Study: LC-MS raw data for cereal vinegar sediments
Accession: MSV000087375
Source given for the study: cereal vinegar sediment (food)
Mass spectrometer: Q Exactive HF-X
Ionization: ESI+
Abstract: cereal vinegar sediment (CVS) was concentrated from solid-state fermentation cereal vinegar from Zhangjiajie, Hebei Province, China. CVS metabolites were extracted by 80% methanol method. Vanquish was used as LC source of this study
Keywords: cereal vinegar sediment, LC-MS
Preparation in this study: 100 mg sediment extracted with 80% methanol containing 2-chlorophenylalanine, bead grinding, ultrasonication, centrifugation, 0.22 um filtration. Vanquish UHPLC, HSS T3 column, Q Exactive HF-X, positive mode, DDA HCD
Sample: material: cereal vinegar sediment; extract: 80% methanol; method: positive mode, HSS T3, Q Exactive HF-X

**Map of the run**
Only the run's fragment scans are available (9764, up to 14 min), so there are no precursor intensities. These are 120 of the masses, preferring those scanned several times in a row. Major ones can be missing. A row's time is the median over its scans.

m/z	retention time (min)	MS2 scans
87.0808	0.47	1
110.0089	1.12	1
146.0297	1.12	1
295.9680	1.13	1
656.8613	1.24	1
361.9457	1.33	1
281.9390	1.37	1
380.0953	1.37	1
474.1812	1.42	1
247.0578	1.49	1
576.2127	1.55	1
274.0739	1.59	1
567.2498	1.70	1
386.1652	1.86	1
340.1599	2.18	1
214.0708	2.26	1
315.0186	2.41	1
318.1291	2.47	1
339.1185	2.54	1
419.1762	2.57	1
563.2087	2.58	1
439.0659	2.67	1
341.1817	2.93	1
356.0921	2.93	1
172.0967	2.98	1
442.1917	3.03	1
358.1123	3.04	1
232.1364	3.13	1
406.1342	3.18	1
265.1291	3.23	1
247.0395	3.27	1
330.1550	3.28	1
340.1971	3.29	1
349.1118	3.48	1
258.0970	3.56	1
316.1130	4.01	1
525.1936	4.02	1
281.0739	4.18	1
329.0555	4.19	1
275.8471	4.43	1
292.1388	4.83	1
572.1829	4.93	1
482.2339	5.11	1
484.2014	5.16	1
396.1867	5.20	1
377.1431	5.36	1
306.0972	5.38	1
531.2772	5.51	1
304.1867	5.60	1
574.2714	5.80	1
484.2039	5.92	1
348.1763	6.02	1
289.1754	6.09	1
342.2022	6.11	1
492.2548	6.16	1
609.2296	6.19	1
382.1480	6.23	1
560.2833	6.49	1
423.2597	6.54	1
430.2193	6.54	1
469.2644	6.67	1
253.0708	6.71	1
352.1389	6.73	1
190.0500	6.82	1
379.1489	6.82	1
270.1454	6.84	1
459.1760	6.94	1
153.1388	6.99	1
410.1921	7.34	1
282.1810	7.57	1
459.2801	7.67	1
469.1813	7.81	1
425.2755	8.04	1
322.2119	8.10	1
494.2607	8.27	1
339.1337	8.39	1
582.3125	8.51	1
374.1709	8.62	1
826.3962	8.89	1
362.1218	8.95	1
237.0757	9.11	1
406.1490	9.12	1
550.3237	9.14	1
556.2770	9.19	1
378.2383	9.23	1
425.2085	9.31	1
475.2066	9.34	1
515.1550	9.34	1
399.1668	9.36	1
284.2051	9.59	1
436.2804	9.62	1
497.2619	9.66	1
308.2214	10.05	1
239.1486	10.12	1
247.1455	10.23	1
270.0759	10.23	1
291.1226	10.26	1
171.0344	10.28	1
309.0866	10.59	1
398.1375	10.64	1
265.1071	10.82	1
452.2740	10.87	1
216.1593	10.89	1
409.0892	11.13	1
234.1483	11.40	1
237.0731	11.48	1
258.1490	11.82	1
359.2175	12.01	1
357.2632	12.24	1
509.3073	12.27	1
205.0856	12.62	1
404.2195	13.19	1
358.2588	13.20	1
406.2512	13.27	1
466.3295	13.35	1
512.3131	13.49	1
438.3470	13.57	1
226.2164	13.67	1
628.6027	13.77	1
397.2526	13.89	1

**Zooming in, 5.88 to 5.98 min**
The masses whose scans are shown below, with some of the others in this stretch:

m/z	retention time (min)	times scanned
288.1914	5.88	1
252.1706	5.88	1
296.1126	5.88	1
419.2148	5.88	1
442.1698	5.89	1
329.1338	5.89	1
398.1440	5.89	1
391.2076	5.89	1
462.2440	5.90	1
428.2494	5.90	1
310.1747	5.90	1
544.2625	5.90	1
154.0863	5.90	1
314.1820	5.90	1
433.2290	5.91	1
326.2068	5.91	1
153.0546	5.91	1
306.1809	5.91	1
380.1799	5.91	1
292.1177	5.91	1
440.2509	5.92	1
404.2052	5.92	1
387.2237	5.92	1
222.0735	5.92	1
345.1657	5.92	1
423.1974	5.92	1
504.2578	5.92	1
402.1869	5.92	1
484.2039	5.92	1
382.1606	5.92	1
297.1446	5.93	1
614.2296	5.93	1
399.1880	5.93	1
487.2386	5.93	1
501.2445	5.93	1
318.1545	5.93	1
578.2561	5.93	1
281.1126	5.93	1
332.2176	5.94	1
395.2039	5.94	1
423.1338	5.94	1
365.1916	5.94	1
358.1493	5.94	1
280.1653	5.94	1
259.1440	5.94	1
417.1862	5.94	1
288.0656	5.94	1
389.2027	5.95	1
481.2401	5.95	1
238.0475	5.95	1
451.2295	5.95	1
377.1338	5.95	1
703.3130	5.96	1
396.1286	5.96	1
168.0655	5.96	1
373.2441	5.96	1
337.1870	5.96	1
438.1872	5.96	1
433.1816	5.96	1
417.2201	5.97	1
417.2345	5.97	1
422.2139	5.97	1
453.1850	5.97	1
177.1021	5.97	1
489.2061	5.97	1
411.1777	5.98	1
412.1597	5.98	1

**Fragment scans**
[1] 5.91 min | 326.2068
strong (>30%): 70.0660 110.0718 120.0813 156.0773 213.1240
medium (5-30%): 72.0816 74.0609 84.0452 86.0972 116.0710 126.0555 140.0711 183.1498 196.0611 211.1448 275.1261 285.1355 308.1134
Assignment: Fragments: 213.1240 C10H17N2O3+, 156.0773 C6H10N3O2+, 110.0718 C5H8N3+, 70.0660 C4H8N+. Ion C16H28N3O4+, likely [M+H]+ of C16H27N3O4; structure open. (p = 0.99).
Possible structures for C16H27N3O4 [M+H]+ (probability):
  Ile-Pro-Pro, CCC(C)C(N)C(=O)N1CCCC1C(=O)N1CCCC1C(=O)O 0.05
  Leu-Pro-Pro, CC(C)CC(N)C(=O)N1CCCC1C(=O)N1CCCC1C(=O)O 0.05
  other 0.90

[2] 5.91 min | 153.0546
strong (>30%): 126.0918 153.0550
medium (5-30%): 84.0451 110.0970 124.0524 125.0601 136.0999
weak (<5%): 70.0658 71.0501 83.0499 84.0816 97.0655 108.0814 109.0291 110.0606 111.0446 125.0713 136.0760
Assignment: Peaks explained: 125.0601 C7H9O2+, 97.0655 C6H9O+, 83.0499 C5H7O+. Tentative composition C8H9O3+.

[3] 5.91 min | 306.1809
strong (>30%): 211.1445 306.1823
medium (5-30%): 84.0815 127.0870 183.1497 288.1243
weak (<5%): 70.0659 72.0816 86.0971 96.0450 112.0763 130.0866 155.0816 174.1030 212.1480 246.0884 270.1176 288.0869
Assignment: Composition C16H24N3O3+; not identified further. Possibly formed in the source. (p = 0.95)

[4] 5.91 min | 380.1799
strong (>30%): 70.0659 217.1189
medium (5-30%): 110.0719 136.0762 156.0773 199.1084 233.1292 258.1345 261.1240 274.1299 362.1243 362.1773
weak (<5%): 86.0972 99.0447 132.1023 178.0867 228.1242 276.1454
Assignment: Fragments with one fitting formula: 156.0773 C6H10N3O2+, 136.0762 C8H10NO+, 110.0719 C5H8N3+, 70.0659 C4H8N+.

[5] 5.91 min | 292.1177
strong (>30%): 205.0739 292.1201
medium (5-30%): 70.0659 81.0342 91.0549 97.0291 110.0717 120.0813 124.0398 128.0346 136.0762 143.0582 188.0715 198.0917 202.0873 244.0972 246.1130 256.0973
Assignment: Fragment formulas: 246.1130 C14H16NO3+, 244.0972 C14H14NO3+, 124.0398 C6H6NO2+, 97.0291 C5H5O2+, 91.0549 C7H7+, 70.0659 C4H8N+. Composition C15H18NO5+; not identified further. (p = 1.00)

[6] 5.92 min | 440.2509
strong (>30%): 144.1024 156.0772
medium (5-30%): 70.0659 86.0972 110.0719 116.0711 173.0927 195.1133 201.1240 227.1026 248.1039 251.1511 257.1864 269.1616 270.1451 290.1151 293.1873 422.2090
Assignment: Fragments: 269.1616 C12H21N4O3+, 195.1133 C10H15N2O2+, 156.0772 C6H10N3O2+, 144.1024 C7H14NO2+, 110.0719 C5H8N3+, 70.0659 C4H8N+. Ion C20H34N5O6+, likely [M+H]+ of C20H33N5O6; structure open. (p = 0.82)

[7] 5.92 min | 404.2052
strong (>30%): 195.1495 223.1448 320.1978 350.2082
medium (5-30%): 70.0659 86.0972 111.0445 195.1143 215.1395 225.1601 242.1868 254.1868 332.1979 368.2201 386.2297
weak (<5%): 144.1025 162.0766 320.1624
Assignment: Fragments with one fitting formula: 111.0445 C6H7O2+, 86.0972 C5H12N+, 70.0659 C4H8N+.

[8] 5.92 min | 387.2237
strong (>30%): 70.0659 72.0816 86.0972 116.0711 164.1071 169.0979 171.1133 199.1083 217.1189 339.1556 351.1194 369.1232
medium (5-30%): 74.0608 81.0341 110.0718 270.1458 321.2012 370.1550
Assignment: Fragments: 199.1083 C9H15N2O3+, 171.1133 C8H15N2O2+, 164.1071 C10H14NO+, 116.0711 C5H10NO2+, 86.0972 C5H12N+, 70.0659 C4H8N+. Ion C17H31N4O6+, likely [M+H]+ of C17H30N4O6; structure open. (p = 0.99)

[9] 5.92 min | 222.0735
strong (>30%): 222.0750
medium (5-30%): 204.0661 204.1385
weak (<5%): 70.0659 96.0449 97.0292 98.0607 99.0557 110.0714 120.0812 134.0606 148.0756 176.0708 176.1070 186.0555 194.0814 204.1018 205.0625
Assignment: Fragments with one fitting formula: 120.0812 C8H10N+, 98.0607 C5H8NO+, 97.0292 C5H5O2+, 96.0449 C5H6NO+, 70.0659 C4H8N+.

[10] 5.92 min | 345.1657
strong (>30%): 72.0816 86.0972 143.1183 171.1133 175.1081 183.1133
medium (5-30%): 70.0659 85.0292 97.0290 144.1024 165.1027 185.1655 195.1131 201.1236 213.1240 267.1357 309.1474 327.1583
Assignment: Fragments: 183.1133 C9H15N2O2+, 175.1081 C7H15N2O3+, 143.1183 C7H15N2O+, 72.0816 C4H10N+. Level 4: C15H25N2O7+.

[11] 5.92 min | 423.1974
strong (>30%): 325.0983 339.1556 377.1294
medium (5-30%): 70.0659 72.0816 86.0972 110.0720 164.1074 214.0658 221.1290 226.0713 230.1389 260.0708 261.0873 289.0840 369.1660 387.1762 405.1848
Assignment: Ion C17H31N2O10+, likely [M+H]+ of C17H30N2O10; structure open. (p = 0.85). Likely class: Carboxylic acids and derivatives. This scan alone may not settle the call.
Possible structures for C17H30N2O10 [M+H]+ (probability):
  CC(C)CC(NCC(=O)C(O)C(O)C(O)CO)C(=O)NC(CCC(=O)O)C(=O)O (in silico) 0.11
  N-Fructosyl isoleucylglutamate, CCC(C)C(NCC1(O)OCC(O)C(O)C1O)C(=O)NC(CCC(=O)O)C(=O)O 0.04
  CCC(C)C(NCC(=O)C(O)C(O)C(O)CO)C(=O)NC(CCC(=O)O)C(=O)O (in silico) 0.03
  other 0.82

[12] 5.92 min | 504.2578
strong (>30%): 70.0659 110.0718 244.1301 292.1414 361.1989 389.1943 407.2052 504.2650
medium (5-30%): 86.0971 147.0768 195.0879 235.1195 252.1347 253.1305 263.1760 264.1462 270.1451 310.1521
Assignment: Fragments with one fitting formula: 147.0768 C5H11N2O3+, 110.0718 C5H8N3+, 86.0971 C5H12N+, 70.0659 C4H8N+.

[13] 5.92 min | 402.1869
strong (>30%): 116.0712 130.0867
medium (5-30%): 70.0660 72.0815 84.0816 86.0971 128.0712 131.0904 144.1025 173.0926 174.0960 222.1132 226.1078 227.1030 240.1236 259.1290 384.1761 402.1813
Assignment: Fragments: 240.1236 C12H18NO4+, 222.1132 C12H16NO3+, 173.0926 C7H13N2O3+, 130.0867 C6H12NO2+, 116.0712 C5H10NO2+, 70.0660 C4H8N+. Ion C17H28N3O8+, likely [M+H]+ of C17H27N3O8; structure open. (p = 0.97)

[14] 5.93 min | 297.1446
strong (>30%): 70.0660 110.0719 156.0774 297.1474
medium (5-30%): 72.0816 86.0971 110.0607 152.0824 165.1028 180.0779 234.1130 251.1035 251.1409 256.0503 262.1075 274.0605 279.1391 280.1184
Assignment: Fragment formulas: 280.1184 C14H18NO5+, 234.1130 C13H16NO3+, 165.1028 C9H13N2O+, 110.0607 C6H8NO+, 86.0971 C5H12N+, 70.0660 C4H8N+. Tentative composition C14H21N2O5+. (p = 0.55)

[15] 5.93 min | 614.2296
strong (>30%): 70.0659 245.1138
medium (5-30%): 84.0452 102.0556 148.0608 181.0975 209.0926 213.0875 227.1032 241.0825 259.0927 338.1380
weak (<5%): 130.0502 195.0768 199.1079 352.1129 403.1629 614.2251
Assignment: Fragments with one fitting formula: 102.0556 C4H8NO2+, 84.0452 C4H6NO+, 70.0659 C4H8N+.

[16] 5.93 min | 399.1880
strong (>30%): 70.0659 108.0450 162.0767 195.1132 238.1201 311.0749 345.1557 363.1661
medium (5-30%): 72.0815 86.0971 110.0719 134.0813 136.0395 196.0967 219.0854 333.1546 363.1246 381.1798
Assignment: Precursor loses H2O to 381.1798. Fragments with one fitting formula: 162.0767 C6H12NO4+, 134.0813 C5H12NO3+, 108.0450 C6H6NO+, 86.0971 C5H12N+, 70.0659 C4H8N+.

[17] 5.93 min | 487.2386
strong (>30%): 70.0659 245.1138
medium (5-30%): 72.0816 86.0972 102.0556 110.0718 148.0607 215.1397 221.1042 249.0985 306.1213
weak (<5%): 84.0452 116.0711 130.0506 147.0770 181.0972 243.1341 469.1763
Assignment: Assigned product ions: 245.1138 C10H17N2O5+, 70.0659 C4H8N+. Ion C21H35N4O9+, likely [M+H]+ of C21H34N4O9; structure open. (p = 0.95). Likely class: Polypeptides.
Possible structures for C21H34N4O9 [M+H]+ (probability):
  CC(C)CC(N)C(=O)NC(CCC(=O)O)C(=O)N1CCCC1C(=O)NC(CCC(=O)O)C(=O)O (in silico) 0.07
  CCC(C)C(N)C(=O)NC(CCC(=O)O)C(=O)N1CCCC1C(=O)NC(CCC(=O)O)C(=O)O (in silico) 0.05
  other 0.88

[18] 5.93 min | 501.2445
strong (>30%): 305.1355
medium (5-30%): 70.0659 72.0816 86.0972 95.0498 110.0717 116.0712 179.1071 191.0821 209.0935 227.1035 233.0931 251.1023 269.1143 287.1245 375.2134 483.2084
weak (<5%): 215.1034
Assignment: Ranked ion formulas (unconfirmed): C23H37N2O10+ 0.38. Fragments with one fitting formula: 110.0717 C5H8N3+, 95.0498 C6H7O+, 86.0972 C5H12N+, 72.0816 C4H10N+, 70.0659 C4H8N+.

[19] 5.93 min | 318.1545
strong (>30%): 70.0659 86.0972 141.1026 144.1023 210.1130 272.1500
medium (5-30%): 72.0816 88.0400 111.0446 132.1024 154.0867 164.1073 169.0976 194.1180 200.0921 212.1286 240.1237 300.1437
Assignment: Ion C14H24NO7+, likely [M+H]+ of C14H23NO7; structure open. (p = 0.78)

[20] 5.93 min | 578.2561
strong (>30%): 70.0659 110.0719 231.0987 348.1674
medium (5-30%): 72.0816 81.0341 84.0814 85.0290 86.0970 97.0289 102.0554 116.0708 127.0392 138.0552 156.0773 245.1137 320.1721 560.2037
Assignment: Fragments with one fitting formula: 110.0719 C5H8N3+, 102.0554 C4H8NO2+, 86.0970 C5H12N+, 81.0341 C5H5O+, 70.0659 C4H8N+.

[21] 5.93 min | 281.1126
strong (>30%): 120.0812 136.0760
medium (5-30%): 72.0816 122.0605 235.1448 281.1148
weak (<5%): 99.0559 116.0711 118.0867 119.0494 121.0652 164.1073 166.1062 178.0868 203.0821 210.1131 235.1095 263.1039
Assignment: Fragment formulas: 136.0760 C8H10NO+, 120.0812 C8H10N+. Ion C13H17N2O5+, likely [M+H]+ of C13H16N2O5; structure open. (p = 0.99)

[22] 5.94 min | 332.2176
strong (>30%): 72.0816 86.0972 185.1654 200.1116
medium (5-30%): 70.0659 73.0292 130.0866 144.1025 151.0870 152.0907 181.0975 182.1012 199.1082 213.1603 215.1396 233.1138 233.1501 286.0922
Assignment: Fragment formulas: 215.1396 C10H19N2O3+, 199.1082 C9H15N2O3+, 185.1654 C10H21N2O+, 130.0866 C6H12NO2+, 86.0972 C5H12N+, 72.0816 C4H10N+. Ion C15H30N3O5+, likely [M+H]+ of C15H29N3O5; structure open. (p = 1.00)

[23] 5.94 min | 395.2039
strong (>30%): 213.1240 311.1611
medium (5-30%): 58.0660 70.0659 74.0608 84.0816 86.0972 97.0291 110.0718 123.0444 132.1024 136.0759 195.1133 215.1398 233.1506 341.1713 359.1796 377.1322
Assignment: Ranked ion formulas (unconfirmed): C17H27N6O5+ 0.25. Fragments with one fitting formula: 132.1024 C6H14NO2+, 110.0718 C5H8N3+, 86.0972 C5H12N+, 74.0608 C3H8NO+, 70.0659 C4H8N+.

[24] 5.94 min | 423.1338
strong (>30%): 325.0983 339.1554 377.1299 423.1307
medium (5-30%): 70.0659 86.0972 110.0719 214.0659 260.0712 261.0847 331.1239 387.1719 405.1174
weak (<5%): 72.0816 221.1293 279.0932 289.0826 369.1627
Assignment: Ranked ion formulas (unconfirmed): C18H23N4O6S+ 0.11. Precursor loses CH2O2 to 377.1299. Fragments with one fitting formula: 110.0719 C5H8N3+, 86.0972 C5H12N+, 72.0816 C4H10N+, 70.0659 C4H8N+.

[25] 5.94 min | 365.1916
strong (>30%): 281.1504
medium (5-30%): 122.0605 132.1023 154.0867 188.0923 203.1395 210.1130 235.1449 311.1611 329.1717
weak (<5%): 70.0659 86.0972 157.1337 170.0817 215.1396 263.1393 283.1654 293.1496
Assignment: Fragment formulas: 311.1611 C15H23N2O5+, 281.1504 C14H21N2O4+, 203.1395 C9H19N2O3+. Ion C15H29N2O8+, likely [M+H]+ of C15H28N2O8; structure open. (p = 0.83)

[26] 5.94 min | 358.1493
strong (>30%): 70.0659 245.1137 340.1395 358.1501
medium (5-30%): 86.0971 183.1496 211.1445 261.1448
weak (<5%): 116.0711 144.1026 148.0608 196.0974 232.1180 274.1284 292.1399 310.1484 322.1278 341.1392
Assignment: Tentative composition C16H24NO8+. Another ion of the same compound would help confirm this. (p = 0.85)

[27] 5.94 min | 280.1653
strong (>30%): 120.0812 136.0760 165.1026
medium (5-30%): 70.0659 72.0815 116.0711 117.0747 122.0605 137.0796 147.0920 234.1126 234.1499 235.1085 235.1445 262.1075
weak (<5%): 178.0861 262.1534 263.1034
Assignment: Assigned ions: 165.1026 C9H13N2O+, 136.0760 C8H10NO+, 120.0812 C8H10N+. Ion C14H22N3O3+, likely [M+H]+ of C14H21N3O3; structure open. (p = 0.76)

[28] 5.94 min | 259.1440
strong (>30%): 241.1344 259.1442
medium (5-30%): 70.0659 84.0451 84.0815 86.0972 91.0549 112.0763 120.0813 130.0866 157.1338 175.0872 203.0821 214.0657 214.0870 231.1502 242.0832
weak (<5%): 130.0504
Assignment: Peaks explained: 241.1344 C15H17N2O+, 231.1502 C14H19N2O+, 175.0872 C10H11N2O+, 84.0815 C5H10N+. Tentative composition C15H19N2O2+. (p = 0.72)

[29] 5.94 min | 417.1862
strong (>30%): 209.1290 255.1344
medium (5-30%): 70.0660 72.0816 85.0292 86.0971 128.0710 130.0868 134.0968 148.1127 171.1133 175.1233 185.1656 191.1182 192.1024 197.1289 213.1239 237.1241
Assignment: Ranked ion formulas (unconfirmed): C18H29N2O9+ 0.67. If C18H29N2O9+: fragment formulas: 255.1344 C12H19N2O4+, 209.1290 C11H17N2O2+. Precursor loses C6H10O5 to 255.1344.

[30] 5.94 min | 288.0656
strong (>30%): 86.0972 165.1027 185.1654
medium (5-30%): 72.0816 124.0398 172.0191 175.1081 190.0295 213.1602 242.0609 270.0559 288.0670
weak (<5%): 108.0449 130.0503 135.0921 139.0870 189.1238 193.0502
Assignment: Precursor loses CH2O2 to 242.0609. Fragments with one fitting formula: 165.1027 C9H13N2O+, 124.0398 C6H6NO2+, 86.0972 C5H12N+, 72.0816 C4H10N+.

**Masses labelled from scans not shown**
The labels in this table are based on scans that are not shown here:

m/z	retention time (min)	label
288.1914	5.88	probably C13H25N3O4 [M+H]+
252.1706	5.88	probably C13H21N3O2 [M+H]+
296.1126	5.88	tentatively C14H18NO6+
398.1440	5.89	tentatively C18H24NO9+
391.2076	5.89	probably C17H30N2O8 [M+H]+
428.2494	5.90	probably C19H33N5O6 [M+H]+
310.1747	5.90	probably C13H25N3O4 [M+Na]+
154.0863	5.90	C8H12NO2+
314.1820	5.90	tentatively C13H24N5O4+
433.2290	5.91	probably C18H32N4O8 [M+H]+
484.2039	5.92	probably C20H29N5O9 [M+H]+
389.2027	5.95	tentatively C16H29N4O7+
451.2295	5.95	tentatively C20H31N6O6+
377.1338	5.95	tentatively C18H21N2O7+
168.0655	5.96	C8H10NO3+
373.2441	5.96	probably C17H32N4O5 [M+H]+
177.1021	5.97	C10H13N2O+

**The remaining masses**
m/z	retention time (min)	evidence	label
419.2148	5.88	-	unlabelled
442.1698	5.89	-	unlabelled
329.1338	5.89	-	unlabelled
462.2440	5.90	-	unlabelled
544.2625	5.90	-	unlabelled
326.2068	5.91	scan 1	probably C16H27N3O4 [M+H]+
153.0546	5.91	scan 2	tentatively C8H9O3+
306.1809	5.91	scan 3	probably C16H24N3O3+
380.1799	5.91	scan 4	unlabelled
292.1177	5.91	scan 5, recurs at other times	C15H18NO5+ (perhaps background, or a peak's tail)
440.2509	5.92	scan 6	probably C20H33N5O6 [M+H]+
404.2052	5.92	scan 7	unlabelled
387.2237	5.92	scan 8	probably C17H30N4O6 [M+H]+
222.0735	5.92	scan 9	unlabelled
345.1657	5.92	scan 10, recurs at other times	C15H25N2O7+ (perhaps background, or a peak's tail)
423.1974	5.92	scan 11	probably C17H30N2O10 [M+H]+
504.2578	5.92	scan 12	unlabelled
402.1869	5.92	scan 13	probably C17H27N3O8 [M+H]+
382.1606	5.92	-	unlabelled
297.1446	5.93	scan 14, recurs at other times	tentatively C14H21N2O5+ (perhaps background, or a peak's tail)
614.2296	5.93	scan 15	unlabelled
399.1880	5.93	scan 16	unlabelled
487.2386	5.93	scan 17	probably C21H34N4O9 [M+H]+
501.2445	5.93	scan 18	unlabelled
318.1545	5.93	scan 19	probably C14H23NO7 [M+H]+
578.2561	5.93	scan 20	unlabelled
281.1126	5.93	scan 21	probably C13H16N2O5 [M+H]+
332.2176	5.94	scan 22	probably C15H29N3O5 [M+H]+
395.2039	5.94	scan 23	unlabelled
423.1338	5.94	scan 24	unlabelled
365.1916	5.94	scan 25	probably C15H28N2O8 [M+H]+
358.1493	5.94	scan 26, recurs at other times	tentatively C16H24NO8+ (perhaps background, or a peak's tail)
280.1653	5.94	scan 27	probably C14H21N3O3 [M+H]+
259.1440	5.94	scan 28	tentatively C15H19N2O2+
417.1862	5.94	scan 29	unlabelled
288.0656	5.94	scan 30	unlabelled
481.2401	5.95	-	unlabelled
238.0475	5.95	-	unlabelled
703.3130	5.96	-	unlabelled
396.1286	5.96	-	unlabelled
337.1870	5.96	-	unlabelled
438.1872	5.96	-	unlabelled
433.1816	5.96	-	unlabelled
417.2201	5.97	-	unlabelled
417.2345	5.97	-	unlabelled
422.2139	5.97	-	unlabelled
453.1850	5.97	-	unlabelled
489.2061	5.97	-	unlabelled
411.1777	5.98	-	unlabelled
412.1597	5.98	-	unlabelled